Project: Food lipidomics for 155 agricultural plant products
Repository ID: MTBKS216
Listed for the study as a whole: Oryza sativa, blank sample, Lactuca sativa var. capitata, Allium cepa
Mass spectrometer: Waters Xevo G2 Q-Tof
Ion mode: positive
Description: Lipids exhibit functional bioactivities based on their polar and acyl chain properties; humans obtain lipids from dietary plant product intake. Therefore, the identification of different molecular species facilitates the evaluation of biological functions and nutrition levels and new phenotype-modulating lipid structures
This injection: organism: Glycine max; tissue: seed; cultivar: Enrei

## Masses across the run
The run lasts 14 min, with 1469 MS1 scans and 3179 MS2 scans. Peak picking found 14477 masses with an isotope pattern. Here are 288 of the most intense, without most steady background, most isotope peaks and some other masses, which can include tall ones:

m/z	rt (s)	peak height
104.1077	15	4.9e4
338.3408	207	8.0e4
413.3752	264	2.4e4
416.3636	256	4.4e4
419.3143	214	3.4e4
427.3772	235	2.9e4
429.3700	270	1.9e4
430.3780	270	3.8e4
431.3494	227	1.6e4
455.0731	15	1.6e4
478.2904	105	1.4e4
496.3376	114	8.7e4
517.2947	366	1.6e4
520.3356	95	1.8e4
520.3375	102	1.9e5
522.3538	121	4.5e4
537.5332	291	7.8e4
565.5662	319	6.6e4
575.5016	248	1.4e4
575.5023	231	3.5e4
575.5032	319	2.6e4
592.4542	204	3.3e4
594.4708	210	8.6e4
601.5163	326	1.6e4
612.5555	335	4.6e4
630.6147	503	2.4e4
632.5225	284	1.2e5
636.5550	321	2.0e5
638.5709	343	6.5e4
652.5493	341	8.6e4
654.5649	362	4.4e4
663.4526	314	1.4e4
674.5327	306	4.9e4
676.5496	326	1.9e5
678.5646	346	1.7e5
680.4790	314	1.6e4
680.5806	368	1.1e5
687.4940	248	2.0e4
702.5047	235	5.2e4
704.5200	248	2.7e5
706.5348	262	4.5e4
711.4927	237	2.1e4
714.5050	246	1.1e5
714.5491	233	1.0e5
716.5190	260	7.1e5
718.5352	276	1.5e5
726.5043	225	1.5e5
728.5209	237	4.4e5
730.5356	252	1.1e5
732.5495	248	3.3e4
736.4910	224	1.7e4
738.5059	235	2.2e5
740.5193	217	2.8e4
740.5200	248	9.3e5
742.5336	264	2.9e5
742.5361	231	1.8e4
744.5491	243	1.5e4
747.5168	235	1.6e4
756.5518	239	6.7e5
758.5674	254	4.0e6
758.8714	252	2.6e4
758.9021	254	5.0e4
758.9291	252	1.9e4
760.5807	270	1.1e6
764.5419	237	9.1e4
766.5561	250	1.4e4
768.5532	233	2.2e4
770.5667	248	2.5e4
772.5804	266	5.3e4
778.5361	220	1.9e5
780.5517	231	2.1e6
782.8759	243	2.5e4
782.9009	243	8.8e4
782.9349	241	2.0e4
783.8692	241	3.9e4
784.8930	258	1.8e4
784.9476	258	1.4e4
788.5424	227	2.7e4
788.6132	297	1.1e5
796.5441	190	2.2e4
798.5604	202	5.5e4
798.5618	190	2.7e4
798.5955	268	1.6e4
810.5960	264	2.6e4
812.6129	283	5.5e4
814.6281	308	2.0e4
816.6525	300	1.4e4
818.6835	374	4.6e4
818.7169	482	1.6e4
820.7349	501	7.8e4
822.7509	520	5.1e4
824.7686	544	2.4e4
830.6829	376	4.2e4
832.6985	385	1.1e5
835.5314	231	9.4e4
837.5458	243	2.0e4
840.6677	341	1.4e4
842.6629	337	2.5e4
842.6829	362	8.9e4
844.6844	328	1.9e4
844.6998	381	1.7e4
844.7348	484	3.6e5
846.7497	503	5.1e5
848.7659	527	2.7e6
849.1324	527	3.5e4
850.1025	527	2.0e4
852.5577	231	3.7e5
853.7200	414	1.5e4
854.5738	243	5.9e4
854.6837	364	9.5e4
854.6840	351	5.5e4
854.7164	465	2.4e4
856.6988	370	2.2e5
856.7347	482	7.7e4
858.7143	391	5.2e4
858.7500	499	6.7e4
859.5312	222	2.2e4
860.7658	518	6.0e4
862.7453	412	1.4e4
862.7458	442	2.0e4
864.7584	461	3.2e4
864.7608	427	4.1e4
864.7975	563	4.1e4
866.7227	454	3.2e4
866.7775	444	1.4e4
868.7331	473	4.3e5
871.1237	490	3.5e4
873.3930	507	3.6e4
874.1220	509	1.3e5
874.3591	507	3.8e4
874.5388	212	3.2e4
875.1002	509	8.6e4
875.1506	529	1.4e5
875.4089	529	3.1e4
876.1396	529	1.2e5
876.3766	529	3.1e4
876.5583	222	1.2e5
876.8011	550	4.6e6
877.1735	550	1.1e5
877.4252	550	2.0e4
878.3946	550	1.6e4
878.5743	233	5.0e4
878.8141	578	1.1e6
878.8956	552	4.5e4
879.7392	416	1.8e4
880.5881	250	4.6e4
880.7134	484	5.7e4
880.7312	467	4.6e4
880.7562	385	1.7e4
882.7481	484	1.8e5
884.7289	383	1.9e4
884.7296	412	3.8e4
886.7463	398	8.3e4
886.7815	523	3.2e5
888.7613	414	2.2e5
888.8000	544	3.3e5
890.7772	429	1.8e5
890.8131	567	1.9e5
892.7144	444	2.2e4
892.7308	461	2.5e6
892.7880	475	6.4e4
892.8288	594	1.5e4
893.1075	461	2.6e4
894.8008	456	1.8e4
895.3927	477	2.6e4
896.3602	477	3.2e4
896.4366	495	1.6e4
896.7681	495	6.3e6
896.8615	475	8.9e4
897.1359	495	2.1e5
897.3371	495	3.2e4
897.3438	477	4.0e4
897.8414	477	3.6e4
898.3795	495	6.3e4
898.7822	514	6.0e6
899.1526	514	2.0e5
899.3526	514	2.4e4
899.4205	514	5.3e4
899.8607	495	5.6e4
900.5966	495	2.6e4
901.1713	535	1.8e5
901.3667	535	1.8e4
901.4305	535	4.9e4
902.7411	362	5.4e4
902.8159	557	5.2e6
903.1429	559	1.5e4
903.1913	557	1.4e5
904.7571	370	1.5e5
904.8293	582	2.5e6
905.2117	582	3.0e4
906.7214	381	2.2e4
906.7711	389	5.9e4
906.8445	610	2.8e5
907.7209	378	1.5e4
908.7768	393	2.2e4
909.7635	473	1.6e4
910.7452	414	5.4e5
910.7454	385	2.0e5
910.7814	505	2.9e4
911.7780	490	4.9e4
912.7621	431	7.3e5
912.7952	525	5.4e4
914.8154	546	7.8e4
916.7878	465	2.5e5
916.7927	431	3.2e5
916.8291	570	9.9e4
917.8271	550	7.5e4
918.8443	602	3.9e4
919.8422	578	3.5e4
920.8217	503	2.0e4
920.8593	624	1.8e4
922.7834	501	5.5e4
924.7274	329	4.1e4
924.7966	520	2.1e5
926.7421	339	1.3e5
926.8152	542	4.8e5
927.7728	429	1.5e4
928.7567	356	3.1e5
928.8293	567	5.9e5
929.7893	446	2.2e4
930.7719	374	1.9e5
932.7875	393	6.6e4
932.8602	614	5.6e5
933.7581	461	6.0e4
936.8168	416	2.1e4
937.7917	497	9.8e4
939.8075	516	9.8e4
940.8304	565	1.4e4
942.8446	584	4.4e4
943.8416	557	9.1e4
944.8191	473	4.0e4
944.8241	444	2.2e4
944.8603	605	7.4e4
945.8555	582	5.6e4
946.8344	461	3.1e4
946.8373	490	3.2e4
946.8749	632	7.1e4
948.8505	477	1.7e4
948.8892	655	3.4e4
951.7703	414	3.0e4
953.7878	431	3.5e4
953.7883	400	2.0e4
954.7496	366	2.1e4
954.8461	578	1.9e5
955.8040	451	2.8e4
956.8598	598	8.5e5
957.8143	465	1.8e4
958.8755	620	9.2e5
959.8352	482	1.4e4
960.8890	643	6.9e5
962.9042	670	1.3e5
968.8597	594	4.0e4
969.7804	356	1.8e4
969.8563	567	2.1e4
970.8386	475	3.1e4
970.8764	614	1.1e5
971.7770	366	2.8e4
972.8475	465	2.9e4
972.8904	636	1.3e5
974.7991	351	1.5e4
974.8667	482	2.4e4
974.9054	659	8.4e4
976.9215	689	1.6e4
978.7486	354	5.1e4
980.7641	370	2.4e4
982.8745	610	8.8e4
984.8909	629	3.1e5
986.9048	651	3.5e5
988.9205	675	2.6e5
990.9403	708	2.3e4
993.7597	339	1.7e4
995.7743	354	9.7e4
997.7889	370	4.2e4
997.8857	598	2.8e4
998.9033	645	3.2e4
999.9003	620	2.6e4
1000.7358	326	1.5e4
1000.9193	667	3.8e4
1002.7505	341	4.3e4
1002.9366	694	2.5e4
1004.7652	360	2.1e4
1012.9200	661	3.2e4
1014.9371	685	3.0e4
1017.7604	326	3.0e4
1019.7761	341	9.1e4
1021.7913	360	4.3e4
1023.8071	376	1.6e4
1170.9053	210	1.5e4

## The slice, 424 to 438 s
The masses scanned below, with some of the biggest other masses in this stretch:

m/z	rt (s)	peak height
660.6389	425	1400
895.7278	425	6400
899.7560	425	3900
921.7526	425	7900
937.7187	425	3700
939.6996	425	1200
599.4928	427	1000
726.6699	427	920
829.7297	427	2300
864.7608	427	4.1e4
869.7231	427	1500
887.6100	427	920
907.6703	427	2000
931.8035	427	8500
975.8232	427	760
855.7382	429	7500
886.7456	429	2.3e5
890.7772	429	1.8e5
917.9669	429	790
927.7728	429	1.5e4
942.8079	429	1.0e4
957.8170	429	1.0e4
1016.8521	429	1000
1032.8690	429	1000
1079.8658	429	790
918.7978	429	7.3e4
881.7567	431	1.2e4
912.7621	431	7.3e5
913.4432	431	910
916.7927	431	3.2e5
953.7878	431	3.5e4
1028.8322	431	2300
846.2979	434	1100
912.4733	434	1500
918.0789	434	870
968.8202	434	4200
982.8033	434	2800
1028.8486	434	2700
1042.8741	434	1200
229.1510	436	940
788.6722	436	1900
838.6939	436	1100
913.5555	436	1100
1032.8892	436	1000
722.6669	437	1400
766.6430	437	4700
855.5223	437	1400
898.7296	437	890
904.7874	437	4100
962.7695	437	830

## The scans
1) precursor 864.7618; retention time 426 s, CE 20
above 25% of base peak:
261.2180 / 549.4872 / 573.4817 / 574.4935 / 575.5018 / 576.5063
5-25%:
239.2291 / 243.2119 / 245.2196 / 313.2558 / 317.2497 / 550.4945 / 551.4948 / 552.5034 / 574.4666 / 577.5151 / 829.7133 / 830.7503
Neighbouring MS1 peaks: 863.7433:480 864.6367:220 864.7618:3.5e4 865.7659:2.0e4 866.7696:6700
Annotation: Ion formula probably C53H102NO7+. A better scan would help confirm this.

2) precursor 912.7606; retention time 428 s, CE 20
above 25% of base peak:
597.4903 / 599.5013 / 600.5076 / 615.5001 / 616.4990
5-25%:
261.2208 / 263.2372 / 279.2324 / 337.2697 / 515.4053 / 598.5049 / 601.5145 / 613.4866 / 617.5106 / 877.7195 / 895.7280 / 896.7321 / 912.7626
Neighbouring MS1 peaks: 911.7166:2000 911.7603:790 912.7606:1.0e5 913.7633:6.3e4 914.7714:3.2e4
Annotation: Ion formula probably C57H102NO7+.
Annotated peaks: 912.7626 = C57H102NO7+ (precursor); 896.7321 = C56H98NO7+ (CH4 lost); 617.5106 = C39H69O5+; 615.5001 = C39H67O5+; 613.4866 = C39H65O5+; 599.5013 = C39H67O4+; 598.5049 = C35H68NO6+; 597.4903 = C39H65O4+; 279.2324 = C18H31O2+; 263.2372 = C18H31O+; 261.2208 = C18H29O+

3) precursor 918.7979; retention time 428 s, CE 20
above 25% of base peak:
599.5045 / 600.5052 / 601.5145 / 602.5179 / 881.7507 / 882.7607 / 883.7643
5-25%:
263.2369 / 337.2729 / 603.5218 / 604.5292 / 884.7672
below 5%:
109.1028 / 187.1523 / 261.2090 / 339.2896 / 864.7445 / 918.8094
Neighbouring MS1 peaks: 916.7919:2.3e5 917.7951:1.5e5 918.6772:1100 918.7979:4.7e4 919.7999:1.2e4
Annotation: Ion formula C57H106NO7+; adduct and structure open. The selected precursor is its M+2 isotope peak.

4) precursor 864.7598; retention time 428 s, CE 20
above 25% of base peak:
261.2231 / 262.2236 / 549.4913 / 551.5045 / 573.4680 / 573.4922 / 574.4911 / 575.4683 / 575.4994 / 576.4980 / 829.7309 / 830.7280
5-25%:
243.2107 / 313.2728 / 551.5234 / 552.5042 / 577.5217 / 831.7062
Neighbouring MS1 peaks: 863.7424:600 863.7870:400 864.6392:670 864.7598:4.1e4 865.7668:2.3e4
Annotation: Ion formula probably C53H102NO7+. A better scan would help confirm this.

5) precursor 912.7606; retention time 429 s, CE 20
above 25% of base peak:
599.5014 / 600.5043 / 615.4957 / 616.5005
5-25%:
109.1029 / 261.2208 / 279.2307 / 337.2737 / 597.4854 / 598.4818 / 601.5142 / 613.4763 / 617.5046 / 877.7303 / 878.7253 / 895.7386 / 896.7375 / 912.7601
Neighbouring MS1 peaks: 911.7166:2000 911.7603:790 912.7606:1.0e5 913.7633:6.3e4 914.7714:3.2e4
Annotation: Ion formula probably C57H102NO7+.
Annotated peaks: 912.7601 = C57H102NO7+ (precursor); 896.7375 = C56H98NO7+ (CH4 lost); 895.7386 = C57H99O7+ (NH3 lost); 878.7253 = C56H96NO6+; 877.7303 = C57H97O6+ (H2O + NH3 lost); 615.4957 = C39H67O5+; 599.5014 = C39H67O4+; 598.4818 = C38H64NO4+; 597.4854 = C39H65O4+; 337.2737 = C21H37O3+; 279.2307 = C18H31O2+; 261.2208 = C18H29O+

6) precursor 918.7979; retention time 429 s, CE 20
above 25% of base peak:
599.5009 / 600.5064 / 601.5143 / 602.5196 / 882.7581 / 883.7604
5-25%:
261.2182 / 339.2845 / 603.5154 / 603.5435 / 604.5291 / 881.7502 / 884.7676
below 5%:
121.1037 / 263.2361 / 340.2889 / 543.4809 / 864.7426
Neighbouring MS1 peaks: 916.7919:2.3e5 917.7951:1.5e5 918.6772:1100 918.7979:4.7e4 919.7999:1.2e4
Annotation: Ion formula C57H106NO7+; adduct and structure open. The selected precursor is its M+2 isotope peak. Confidence 0.98.

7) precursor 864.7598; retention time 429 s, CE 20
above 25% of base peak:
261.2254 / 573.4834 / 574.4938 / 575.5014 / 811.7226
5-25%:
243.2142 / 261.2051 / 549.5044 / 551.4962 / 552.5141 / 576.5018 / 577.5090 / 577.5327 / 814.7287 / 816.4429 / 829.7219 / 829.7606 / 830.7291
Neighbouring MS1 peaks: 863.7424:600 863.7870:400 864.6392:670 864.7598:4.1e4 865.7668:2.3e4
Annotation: Ion formula probably C53H102NO7+.

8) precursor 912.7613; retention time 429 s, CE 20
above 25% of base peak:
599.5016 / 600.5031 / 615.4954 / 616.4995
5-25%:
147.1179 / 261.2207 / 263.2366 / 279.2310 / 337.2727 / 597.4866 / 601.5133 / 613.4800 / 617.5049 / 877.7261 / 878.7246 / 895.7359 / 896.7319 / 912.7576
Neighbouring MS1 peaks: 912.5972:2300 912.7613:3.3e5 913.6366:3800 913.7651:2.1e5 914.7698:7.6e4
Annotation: Ion formula probably C57H102NO7+.
Annotated peaks: 912.7576 = C57H102NO7+ (precursor); 896.7319 = C56H98NO7+ (CH4 lost); 895.7359 = C57H99O7+ (NH3 lost); 878.7246 = C56H96NO6+; 877.7261 = C57H97O6+ (H2O + NH3 lost); 615.4954 = C39H67O5+; 613.4800 = C39H65O5+; 599.5016 = C39H67O4+; 597.4866 = C39H65O4+; 337.2727 = C21H37O3+; 279.2310 = C18H31O2+; 263.2366 = C18H31O+; 261.2207 = C18H29O+

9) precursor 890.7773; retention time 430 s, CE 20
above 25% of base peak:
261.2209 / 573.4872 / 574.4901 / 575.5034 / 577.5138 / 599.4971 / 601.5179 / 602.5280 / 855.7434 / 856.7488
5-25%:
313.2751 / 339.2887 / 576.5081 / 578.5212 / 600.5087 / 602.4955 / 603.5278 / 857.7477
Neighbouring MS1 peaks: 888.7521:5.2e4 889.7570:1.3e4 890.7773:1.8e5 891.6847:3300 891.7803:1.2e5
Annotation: Ion formula probably C55H104NO7+.
Annotated peaks: 856.7488 = C55H100O6+•; 855.7434 = C55H99O6+ (H2O + NH3 lost); 602.5280 = C39H70O4+•; 602.4955 = C34H68NO7+; 601.5179 = C39H69O4+; 600.5087 = C39H68O4+•; 575.5034 = C37H67O4+; 573.4872 = C37H65O4+; 339.2887 = C21H39O3+; 313.2751 = C19H37O3+; 261.2209 = C18H29O+

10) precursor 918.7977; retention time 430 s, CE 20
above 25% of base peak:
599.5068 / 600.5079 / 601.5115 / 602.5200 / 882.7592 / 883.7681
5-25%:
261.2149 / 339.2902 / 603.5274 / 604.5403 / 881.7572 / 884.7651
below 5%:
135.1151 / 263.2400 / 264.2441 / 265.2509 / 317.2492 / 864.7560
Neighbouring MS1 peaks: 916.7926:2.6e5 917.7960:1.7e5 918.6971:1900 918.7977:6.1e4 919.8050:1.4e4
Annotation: Ion formula C57H106NO7+; adduct and structure open. Confidence 0.98. Class: Glycerolipids. The selected precursor is its M+2 isotope peak.

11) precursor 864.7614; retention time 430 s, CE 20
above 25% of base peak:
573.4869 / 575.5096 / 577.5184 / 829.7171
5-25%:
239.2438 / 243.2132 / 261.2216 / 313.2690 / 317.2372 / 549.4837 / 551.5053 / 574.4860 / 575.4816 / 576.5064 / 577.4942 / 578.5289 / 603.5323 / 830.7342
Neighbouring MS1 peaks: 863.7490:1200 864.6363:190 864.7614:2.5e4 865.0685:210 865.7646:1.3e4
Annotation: Ion formula C53H102NO7+; adduct and structure open.

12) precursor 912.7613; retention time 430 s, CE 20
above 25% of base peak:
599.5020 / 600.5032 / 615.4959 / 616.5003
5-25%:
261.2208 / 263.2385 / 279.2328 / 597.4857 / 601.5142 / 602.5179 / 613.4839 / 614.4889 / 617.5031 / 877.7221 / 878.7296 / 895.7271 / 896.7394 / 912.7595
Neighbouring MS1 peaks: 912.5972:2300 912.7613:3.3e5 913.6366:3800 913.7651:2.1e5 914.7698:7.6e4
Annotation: Ion formula probably C57H102NO7+.
Annotated peaks: 912.7595 = C57H102NO7+ (precursor); 896.7394 = C56H98NO7+ (CH4 lost); 615.4959 = C39H67O5+; 613.4839 = C39H65O5+; 599.5020 = C39H67O4+; 597.4857 = C39H65O4+; 279.2328 = C18H31O2+; 263.2385 = C18H31O+; 261.2208 = C18H29O+

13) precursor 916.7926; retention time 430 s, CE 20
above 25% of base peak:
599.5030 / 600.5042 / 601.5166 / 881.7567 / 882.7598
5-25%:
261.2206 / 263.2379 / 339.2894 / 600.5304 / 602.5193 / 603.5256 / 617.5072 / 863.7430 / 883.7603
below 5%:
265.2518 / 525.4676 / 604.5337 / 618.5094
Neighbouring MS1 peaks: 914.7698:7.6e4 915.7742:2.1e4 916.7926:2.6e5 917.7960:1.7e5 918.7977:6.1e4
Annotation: Ion formula C57H106NO7+; adduct and structure open. Confidence 1.00. Class: Glycerolipids.
Annotated peaks: 882.7598 = C56H100NO6+; 881.7567 = C57H101O6+ (H2O + NH3 lost); 618.5094 = C38H68NO5+; 604.5337 = C38H70NO4+; 603.5256 = C38H69NO4+•; 601.5166 = C39H69O4+; 599.5030 = C39H67O4+; 339.2894 = C21H39O3+; 263.2379 = C18H31O+; 261.2206 = C18H29O+

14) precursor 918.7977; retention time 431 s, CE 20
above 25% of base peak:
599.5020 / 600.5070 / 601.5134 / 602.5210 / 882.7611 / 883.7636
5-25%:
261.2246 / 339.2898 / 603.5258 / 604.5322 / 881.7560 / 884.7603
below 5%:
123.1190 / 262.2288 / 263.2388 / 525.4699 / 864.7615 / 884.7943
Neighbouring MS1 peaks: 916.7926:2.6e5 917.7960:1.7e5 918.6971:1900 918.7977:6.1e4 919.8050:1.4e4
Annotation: Ion formula C57H106NO7+; adduct and structure open. The selected precursor is its M+2 isotope peak.

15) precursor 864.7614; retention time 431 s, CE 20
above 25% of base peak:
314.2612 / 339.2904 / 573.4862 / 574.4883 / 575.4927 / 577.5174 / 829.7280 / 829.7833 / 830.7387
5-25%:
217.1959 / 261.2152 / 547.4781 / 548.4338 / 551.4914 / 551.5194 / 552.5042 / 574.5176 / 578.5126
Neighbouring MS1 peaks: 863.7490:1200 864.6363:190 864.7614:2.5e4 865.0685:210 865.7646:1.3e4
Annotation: Ion formula probably C53H102NO7+.

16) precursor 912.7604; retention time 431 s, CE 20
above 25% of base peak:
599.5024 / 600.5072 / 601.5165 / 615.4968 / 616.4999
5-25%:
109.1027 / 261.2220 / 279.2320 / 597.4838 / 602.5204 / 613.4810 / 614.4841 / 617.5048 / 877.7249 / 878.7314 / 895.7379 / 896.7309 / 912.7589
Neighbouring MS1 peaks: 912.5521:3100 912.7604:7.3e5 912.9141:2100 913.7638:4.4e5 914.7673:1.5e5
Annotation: Ion formula probably C57H102NO7+.
Annotated peaks: 912.7589 = C57H102NO7+ (precursor); 896.7309 = C56H98NO7+ (CH4 lost); 895.7379 = C57H99O7+ (NH3 lost); 877.7249 = C57H97O6+ (H2O + NH3 lost); 615.4968 = C39H67O5+; 613.4810 = C39H65O5+; 601.5165 = C39H69O4+; 599.5024 = C39H67O4+; 279.2320 = C18H31O2+; 261.2220 = C18H29O+

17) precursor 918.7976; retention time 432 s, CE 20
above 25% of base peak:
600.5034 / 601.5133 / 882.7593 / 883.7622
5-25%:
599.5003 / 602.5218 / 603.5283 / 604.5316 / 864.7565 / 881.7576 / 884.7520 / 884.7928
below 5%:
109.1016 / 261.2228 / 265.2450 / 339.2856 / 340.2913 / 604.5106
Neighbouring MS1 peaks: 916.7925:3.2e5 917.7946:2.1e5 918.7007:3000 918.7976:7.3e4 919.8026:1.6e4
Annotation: Ion formula C57H106NO7+; adduct and structure open. The selected precursor is its M+2 isotope peak. Confidence 0.98.

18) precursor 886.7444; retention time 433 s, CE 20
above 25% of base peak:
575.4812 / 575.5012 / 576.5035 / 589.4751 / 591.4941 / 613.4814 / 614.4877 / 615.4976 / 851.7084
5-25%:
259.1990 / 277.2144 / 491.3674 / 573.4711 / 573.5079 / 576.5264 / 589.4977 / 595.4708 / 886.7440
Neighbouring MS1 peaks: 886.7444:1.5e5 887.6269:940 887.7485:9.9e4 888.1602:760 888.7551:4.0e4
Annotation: Ion C55H100NO7+, likely [M+NH4]+ of C55H96O7; structure open. Confidence 0.92. Class: Glycerolipids. A better scan would help confirm this.
Annotated peaks: 886.7440 = C55H100NO7+ (precursor); 851.7084 = C55H95O6+ (H2O + NH3 lost); 615.4976 = C39H67O5+; 613.4814 = C39H65O5+; 576.5264 = C41H68O+•; 575.5012 = C37H67O4+; 573.5079 = C34H69O6+; 573.4711 = C33H65O7+

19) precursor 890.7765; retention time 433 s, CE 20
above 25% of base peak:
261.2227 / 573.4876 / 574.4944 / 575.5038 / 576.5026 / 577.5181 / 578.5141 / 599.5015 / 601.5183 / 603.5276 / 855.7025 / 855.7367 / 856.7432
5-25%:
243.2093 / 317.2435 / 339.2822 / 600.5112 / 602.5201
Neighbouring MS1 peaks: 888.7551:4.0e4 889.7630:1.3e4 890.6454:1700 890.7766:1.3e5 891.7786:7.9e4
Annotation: Ion formula C55H104NO7+; adduct and structure open. Confidence 0.98. Class: Glycerolipids.
Annotated peaks: 856.7432 = C54H98NO6+; 601.5183 = C39H69O4+; 600.5112 = C39H68O4+•; 578.5141 = C36H68NO4+; 577.5181 = C37H69O4+; 575.5038 = C37H67O4+; 574.4944 = C37H66O4+•; 573.4876 = C37H65O4+; 261.2227 = C18H29O+; 243.2093 = C18H27+

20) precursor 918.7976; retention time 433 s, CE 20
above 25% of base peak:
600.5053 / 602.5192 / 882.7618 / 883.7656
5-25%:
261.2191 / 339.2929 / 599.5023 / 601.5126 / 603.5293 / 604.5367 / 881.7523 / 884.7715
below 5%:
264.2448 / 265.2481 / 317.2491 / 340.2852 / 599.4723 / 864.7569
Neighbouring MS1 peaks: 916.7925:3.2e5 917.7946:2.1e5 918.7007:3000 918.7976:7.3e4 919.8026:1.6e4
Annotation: Ion formula C57H106NO7+; adduct and structure open. The selected precursor is its M+2 isotope peak. Confidence 0.94.

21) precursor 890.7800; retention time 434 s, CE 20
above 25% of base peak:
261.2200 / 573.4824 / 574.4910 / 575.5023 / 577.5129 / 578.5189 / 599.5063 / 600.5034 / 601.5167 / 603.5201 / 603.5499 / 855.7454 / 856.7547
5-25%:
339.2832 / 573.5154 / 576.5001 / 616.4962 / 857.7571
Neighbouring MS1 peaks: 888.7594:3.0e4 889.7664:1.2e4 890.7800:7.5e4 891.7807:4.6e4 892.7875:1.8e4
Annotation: Ion formula C55H104NO7+; adduct and structure open. A better scan would help confirm this.

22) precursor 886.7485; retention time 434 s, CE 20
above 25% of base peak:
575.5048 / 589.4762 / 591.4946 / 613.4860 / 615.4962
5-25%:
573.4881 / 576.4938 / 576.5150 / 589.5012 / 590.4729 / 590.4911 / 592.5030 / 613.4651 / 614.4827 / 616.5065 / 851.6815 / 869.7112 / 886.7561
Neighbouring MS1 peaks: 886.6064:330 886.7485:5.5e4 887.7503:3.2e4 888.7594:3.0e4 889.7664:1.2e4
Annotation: Ion C55H100NO7+, likely [M+NH4]+ of C55H96O7; structure open. A better scan would help confirm this. Confidence 0.92.
Annotated peaks: 886.7561 = C55H100NO7+ (precursor); 615.4962 = C39H67O5+; 613.4860 = C39H65O5+; 592.5030 = C37H68O5+•; 591.4946 = C37H67O5+; 589.5012 = C34H69O7+; 576.5150 = C37H68O4+•; 575.5048 = C37H67O4+; 573.4881 = C37H65O4+

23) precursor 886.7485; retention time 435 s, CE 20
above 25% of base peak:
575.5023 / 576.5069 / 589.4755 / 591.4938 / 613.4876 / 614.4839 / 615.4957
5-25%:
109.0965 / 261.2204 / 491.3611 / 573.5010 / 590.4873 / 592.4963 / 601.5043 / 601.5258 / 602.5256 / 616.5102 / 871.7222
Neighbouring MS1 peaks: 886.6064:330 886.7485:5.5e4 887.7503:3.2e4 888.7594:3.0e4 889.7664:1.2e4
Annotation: Ion formula C55H100NO7+; adduct and structure open. A better scan would help confirm this. Confidence 0.97.
Annotated peaks: 871.7222 = C54H97NO7+•; 616.5102 = C39H68O5+•; 615.4957 = C39H67O5+; 602.5256 = C39H70O4+•; 601.5043 = C35H69O7+; 590.4873 = C37H66O5+•; 575.5023 = C37H67O4+; 491.3611 = C29H49NO5+•; 261.2204 = C18H29O+

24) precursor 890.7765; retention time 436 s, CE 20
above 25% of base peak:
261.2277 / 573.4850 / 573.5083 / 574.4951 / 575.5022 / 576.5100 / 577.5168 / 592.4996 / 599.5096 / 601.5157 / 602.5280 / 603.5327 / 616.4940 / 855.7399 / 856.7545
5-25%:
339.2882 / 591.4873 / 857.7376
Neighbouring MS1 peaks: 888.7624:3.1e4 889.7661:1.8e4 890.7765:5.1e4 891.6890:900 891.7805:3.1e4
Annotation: Ion formula probably C55H104NO7+. Confidence 0.84.
Annotated peaks: 856.7545 = C55H100O6+•; 855.7399 = C55H99O6+ (H2O + NH3 lost); 603.5327 = C39H71O4+; 602.5280 = C39H70O4+•; 601.5157 = C39H69O4+; 591.4873 = C36H65NO5+•; 577.5168 = C37H69O4+; 576.5100 = C37H68O4+•; 575.5022 = C37H67O4+; 574.4951 = C37H66O4+•; 573.5083 = C34H69O6+; 573.4850 = C37H65O4+; 339.2882 = C21H39O3+

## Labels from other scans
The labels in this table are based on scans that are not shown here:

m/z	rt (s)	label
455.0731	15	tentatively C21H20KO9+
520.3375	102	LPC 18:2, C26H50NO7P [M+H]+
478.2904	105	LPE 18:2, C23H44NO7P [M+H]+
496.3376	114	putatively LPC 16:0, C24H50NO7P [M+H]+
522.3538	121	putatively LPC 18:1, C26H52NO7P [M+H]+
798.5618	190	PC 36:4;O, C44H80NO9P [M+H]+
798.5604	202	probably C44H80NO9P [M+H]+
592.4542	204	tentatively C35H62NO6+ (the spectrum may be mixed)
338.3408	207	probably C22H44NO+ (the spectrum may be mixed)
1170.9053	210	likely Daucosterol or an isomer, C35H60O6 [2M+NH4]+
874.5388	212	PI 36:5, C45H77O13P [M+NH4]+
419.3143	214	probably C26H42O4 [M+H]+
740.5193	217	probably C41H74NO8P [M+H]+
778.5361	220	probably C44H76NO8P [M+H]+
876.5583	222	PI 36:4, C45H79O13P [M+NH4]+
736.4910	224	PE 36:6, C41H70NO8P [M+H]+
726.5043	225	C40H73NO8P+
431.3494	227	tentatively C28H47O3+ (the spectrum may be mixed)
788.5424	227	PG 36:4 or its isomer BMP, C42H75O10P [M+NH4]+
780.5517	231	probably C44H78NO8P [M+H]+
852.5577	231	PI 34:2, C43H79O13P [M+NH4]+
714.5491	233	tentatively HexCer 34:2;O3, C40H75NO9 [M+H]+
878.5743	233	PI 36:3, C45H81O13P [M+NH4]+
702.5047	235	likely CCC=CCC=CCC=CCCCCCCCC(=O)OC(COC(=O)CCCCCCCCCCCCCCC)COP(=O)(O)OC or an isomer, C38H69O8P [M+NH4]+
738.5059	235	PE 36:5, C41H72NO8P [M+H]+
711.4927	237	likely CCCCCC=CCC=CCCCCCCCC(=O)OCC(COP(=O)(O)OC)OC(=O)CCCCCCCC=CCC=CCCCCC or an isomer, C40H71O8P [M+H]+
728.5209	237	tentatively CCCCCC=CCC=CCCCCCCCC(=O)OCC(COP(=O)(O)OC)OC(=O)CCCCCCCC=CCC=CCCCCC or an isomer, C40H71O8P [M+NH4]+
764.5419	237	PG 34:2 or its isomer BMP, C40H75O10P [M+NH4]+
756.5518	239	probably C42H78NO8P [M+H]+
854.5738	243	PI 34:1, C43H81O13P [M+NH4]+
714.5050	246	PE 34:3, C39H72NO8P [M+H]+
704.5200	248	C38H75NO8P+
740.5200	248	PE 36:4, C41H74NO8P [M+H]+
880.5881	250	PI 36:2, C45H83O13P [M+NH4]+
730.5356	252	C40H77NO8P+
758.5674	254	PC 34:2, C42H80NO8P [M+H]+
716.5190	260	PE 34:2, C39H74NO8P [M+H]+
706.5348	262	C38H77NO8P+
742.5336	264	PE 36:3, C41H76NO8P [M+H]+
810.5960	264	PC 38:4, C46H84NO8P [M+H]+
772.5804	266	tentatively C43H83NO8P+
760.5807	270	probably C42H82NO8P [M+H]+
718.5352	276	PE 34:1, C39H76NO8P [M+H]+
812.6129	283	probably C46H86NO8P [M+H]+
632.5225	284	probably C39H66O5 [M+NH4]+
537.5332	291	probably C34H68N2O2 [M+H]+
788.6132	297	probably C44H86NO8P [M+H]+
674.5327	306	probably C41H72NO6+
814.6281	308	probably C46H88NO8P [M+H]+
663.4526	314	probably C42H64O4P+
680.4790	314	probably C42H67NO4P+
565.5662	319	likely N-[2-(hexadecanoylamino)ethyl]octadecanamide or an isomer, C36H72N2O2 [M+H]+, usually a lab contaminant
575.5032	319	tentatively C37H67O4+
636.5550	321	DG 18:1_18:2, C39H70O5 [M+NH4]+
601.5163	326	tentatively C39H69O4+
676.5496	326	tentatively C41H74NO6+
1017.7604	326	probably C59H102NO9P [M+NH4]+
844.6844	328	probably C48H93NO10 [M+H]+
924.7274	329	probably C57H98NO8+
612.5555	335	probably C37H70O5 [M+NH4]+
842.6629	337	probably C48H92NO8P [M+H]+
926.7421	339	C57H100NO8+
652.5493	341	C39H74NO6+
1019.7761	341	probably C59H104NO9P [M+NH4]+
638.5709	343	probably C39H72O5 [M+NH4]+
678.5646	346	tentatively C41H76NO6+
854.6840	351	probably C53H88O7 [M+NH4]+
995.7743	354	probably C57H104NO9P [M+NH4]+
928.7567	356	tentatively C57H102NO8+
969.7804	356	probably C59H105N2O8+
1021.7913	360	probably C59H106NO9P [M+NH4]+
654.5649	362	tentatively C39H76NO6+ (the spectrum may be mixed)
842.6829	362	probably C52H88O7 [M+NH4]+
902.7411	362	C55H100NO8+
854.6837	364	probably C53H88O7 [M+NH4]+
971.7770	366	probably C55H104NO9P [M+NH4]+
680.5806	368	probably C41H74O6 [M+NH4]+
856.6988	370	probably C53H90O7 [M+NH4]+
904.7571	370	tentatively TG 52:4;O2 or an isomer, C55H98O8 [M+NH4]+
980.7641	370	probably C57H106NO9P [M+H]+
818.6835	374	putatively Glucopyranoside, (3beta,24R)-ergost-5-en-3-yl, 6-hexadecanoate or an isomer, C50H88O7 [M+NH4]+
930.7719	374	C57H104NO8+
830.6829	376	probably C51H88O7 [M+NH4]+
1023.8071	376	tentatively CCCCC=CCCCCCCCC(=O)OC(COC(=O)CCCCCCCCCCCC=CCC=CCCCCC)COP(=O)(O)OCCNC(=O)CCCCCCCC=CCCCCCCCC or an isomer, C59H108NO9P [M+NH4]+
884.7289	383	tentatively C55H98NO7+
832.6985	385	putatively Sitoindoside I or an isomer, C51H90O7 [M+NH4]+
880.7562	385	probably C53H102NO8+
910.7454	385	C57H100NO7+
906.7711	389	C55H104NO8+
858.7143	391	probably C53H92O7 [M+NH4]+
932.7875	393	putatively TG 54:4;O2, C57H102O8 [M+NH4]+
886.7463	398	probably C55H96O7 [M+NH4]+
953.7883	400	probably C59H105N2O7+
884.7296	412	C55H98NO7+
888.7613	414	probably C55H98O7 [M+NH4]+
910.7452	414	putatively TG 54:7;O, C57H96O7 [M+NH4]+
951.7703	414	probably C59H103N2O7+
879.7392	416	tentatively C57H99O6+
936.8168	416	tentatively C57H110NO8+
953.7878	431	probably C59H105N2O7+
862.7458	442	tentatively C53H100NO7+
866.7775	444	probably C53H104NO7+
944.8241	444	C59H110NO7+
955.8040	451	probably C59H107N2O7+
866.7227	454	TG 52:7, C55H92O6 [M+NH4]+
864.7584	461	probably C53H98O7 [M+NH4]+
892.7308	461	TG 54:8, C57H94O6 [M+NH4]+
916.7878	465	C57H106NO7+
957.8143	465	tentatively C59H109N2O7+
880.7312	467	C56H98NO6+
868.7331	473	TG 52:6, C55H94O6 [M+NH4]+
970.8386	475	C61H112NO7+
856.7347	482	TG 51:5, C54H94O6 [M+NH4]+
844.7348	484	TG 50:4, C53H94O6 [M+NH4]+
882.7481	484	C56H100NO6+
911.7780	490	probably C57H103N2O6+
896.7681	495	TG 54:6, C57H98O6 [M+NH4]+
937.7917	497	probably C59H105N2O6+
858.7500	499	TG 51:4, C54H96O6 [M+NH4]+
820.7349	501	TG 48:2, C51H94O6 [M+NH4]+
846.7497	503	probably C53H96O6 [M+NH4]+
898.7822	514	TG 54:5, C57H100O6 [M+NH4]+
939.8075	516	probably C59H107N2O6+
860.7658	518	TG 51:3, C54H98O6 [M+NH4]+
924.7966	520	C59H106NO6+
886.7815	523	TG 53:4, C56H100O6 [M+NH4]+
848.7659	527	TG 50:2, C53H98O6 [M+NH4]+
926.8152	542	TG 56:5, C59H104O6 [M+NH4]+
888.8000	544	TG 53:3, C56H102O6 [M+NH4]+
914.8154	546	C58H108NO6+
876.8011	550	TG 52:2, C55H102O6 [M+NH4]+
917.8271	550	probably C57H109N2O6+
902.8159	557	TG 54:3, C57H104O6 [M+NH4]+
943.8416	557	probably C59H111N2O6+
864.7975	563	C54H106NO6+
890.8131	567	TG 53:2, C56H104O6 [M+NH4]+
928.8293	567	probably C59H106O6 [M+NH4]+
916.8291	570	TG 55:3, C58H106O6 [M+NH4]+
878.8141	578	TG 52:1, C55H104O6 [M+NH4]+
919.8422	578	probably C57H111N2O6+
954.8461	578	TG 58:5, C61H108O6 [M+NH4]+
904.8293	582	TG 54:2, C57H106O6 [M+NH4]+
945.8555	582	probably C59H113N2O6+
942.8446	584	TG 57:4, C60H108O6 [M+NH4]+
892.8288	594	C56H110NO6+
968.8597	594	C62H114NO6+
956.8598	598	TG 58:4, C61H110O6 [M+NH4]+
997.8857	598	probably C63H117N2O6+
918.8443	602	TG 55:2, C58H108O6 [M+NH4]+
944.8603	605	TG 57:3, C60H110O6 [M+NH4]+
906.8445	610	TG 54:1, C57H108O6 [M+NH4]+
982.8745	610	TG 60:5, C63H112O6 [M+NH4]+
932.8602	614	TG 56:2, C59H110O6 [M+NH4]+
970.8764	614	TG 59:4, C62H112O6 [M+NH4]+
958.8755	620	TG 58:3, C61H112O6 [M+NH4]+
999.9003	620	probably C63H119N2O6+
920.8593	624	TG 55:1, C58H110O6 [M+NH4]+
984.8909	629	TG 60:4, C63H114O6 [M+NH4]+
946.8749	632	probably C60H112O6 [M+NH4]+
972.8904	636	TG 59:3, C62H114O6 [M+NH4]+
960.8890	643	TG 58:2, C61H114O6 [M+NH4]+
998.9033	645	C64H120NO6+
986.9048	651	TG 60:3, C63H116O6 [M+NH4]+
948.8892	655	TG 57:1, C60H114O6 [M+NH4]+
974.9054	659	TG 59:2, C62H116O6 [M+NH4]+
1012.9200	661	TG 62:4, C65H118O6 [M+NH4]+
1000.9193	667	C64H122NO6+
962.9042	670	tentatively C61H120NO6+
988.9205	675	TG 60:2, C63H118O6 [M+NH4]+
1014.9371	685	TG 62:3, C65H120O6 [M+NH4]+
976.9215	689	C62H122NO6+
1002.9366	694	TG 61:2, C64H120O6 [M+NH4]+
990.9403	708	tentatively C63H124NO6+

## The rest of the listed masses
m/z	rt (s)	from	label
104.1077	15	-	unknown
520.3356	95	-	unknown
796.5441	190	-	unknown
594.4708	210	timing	probably [M+NH4]+ of the molecule that gives 1170.9053 (likely Daucosterol or an isomer)
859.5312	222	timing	probably [M+H]+ of the molecule that gives 876.5583 (PI 36:4)
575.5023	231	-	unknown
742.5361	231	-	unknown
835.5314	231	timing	probably [M+H]+ of the molecule that gives 852.5577 (PI 34:2)
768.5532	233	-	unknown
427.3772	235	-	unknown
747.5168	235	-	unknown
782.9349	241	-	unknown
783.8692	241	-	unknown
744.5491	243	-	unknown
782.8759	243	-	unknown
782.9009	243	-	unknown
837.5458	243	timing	probably [M+H]+ of the molecule that gives 854.5738 (PI 34:1)
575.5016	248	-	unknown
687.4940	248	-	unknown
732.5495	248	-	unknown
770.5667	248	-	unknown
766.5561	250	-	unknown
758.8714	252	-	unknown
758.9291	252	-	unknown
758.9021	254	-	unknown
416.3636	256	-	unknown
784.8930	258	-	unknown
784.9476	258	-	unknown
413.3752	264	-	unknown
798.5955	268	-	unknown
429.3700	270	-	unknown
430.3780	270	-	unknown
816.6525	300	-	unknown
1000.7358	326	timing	probably [M+H]+ of the molecule that gives 1017.7604 (C59H102NO9P)
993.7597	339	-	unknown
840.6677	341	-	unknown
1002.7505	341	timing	probably [M+H]+ of the molecule that gives 1019.7761 (C59H104NO9P)
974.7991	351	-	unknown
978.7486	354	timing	probably [M+H]+ of the molecule that gives 995.7743 (C57H104NO9P)
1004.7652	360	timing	probably [M+H]+ of the molecule that gives 1021.7913 (C59H106NO9P)
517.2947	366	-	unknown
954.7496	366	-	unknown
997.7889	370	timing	probably [M+NH4]+ of the molecule that gives 980.7641 (C57H106NO9P)
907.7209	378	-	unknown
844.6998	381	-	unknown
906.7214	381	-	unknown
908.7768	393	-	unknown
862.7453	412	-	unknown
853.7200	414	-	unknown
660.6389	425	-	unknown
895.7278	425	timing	probably [M+Na]+ of the molecule that gives 890.7772 (tentatively C55H100O7)
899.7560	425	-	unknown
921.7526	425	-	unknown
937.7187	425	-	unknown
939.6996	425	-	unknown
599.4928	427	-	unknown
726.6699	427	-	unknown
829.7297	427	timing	probably [M+H-H2O]+ of the molecule that gives 864.7608 (tentatively C53H98O7)
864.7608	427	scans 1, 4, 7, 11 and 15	tentatively C53H102NO7+, which with 829.7297 fits [M+NH4]+ of C53H98O7
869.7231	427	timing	probably [M+H]+ of the molecule that gives 886.7456 (C55H96O7)
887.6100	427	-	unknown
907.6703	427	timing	probably [M+K]+ of the molecule that gives 886.7456 (C55H96O7)
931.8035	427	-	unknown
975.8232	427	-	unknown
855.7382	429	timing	probably [M+H-H2O]+ of the molecule that gives 890.7772 (tentatively C55H100O7)
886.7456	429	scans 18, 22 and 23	probably C55H96O7 [M+NH4]+
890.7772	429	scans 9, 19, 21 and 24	tentatively C55H104NO7+, which with 895.7278 and 855.7382 fits [M+NH4]+ of C55H100O7
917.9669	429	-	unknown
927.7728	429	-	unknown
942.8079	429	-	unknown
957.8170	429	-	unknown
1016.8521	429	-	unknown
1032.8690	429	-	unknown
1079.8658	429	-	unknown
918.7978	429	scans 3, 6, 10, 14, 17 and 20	perhaps an isotope peak of C57H106NO7+
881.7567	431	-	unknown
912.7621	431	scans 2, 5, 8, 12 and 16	tentatively C57H102NO7+
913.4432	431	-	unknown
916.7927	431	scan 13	C57H106NO7+
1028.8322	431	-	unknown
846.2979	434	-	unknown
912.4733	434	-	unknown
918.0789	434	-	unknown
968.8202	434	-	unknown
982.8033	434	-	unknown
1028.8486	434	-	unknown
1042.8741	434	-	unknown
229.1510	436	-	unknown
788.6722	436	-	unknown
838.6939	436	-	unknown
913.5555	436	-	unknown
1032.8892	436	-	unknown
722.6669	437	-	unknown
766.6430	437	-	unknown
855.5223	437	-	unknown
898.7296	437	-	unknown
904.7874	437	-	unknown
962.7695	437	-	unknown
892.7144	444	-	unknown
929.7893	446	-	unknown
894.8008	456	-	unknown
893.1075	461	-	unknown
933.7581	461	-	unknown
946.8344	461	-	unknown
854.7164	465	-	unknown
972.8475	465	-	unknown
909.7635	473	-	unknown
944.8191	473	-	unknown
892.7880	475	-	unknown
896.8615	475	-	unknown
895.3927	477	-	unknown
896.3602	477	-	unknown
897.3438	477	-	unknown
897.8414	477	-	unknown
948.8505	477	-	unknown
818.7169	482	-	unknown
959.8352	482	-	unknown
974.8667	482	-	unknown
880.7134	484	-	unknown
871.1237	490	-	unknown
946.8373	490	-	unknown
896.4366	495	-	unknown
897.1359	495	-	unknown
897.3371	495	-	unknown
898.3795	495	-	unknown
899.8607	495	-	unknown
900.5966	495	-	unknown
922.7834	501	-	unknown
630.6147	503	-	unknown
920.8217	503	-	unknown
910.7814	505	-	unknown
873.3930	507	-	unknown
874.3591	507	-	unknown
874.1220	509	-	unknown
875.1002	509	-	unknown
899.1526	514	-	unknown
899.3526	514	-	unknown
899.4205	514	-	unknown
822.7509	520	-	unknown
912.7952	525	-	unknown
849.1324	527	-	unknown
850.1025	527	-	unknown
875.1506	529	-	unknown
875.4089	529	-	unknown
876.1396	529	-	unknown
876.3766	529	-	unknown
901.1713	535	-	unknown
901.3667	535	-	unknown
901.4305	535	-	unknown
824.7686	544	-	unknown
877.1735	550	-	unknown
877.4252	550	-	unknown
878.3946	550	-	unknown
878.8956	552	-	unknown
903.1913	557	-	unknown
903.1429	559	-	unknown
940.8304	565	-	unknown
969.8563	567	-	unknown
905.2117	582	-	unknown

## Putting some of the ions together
- At 210 s, 2 masses probably come from one molecule, likely Daucosterol or an isomer (C35H60O6): 1170.9053 [2M+NH4]+ and 594.4708 [M+NH4]+.
- At 222 s, 2 masses probably come from one molecule, PI 36:4 (C45H79O13P): 876.5583 [M+NH4]+ and 859.5312 [M+H]+.
- At 231 s, 2 masses probably come from one molecule, PI 34:2 (C43H79O13P): 852.5577 [M+NH4]+ and 835.5314 [M+H]+.
- At 243 s, 2 masses probably come from one molecule, PI 34:1 (C43H81O13P): 854.5738 [M+NH4]+ and 837.5458 [M+H]+.
- At 326 s, 2 masses probably come from one molecule, C59H102NO9P: 1017.7604 [M+NH4]+ and 1000.7358 [M+H]+.
- At 341 s, 2 masses probably come from one molecule, C59H104NO9P: 1019.7761 [M+NH4]+ and 1002.7505 [M+H]+.
- At 354 s, 2 masses probably come from one molecule, C57H104NO9P: 995.7743 [M+NH4]+ and 978.7486 [M+H]+.
- At 360 s, 2 masses probably come from one molecule, C59H106NO9P: 1021.7913 [M+NH4]+ and 1004.7652 [M+H]+.
- At 370 s, 2 masses probably come from one molecule, C57H106NO9P: 980.7641 [M+H]+ and 997.7889 [M+NH4]+.
- At 427 s, 2 masses probably come from one molecule, C53H98O7: 864.7608 [M+NH4]+ and 829.7297 [M+H-H2O]+.
- At 429 s, 3 masses probably come from one molecule, C55H96O7: 886.7456 [M+NH4]+, 869.7231 [M+H]+ and 907.6703 [M+K]+.
- At 429 s, 3 masses probably come from one molecule, C55H100O7: 890.7772 [M+NH4]+, 895.7278 [M+Na]+ and 855.7382 [M+H-H2O]+.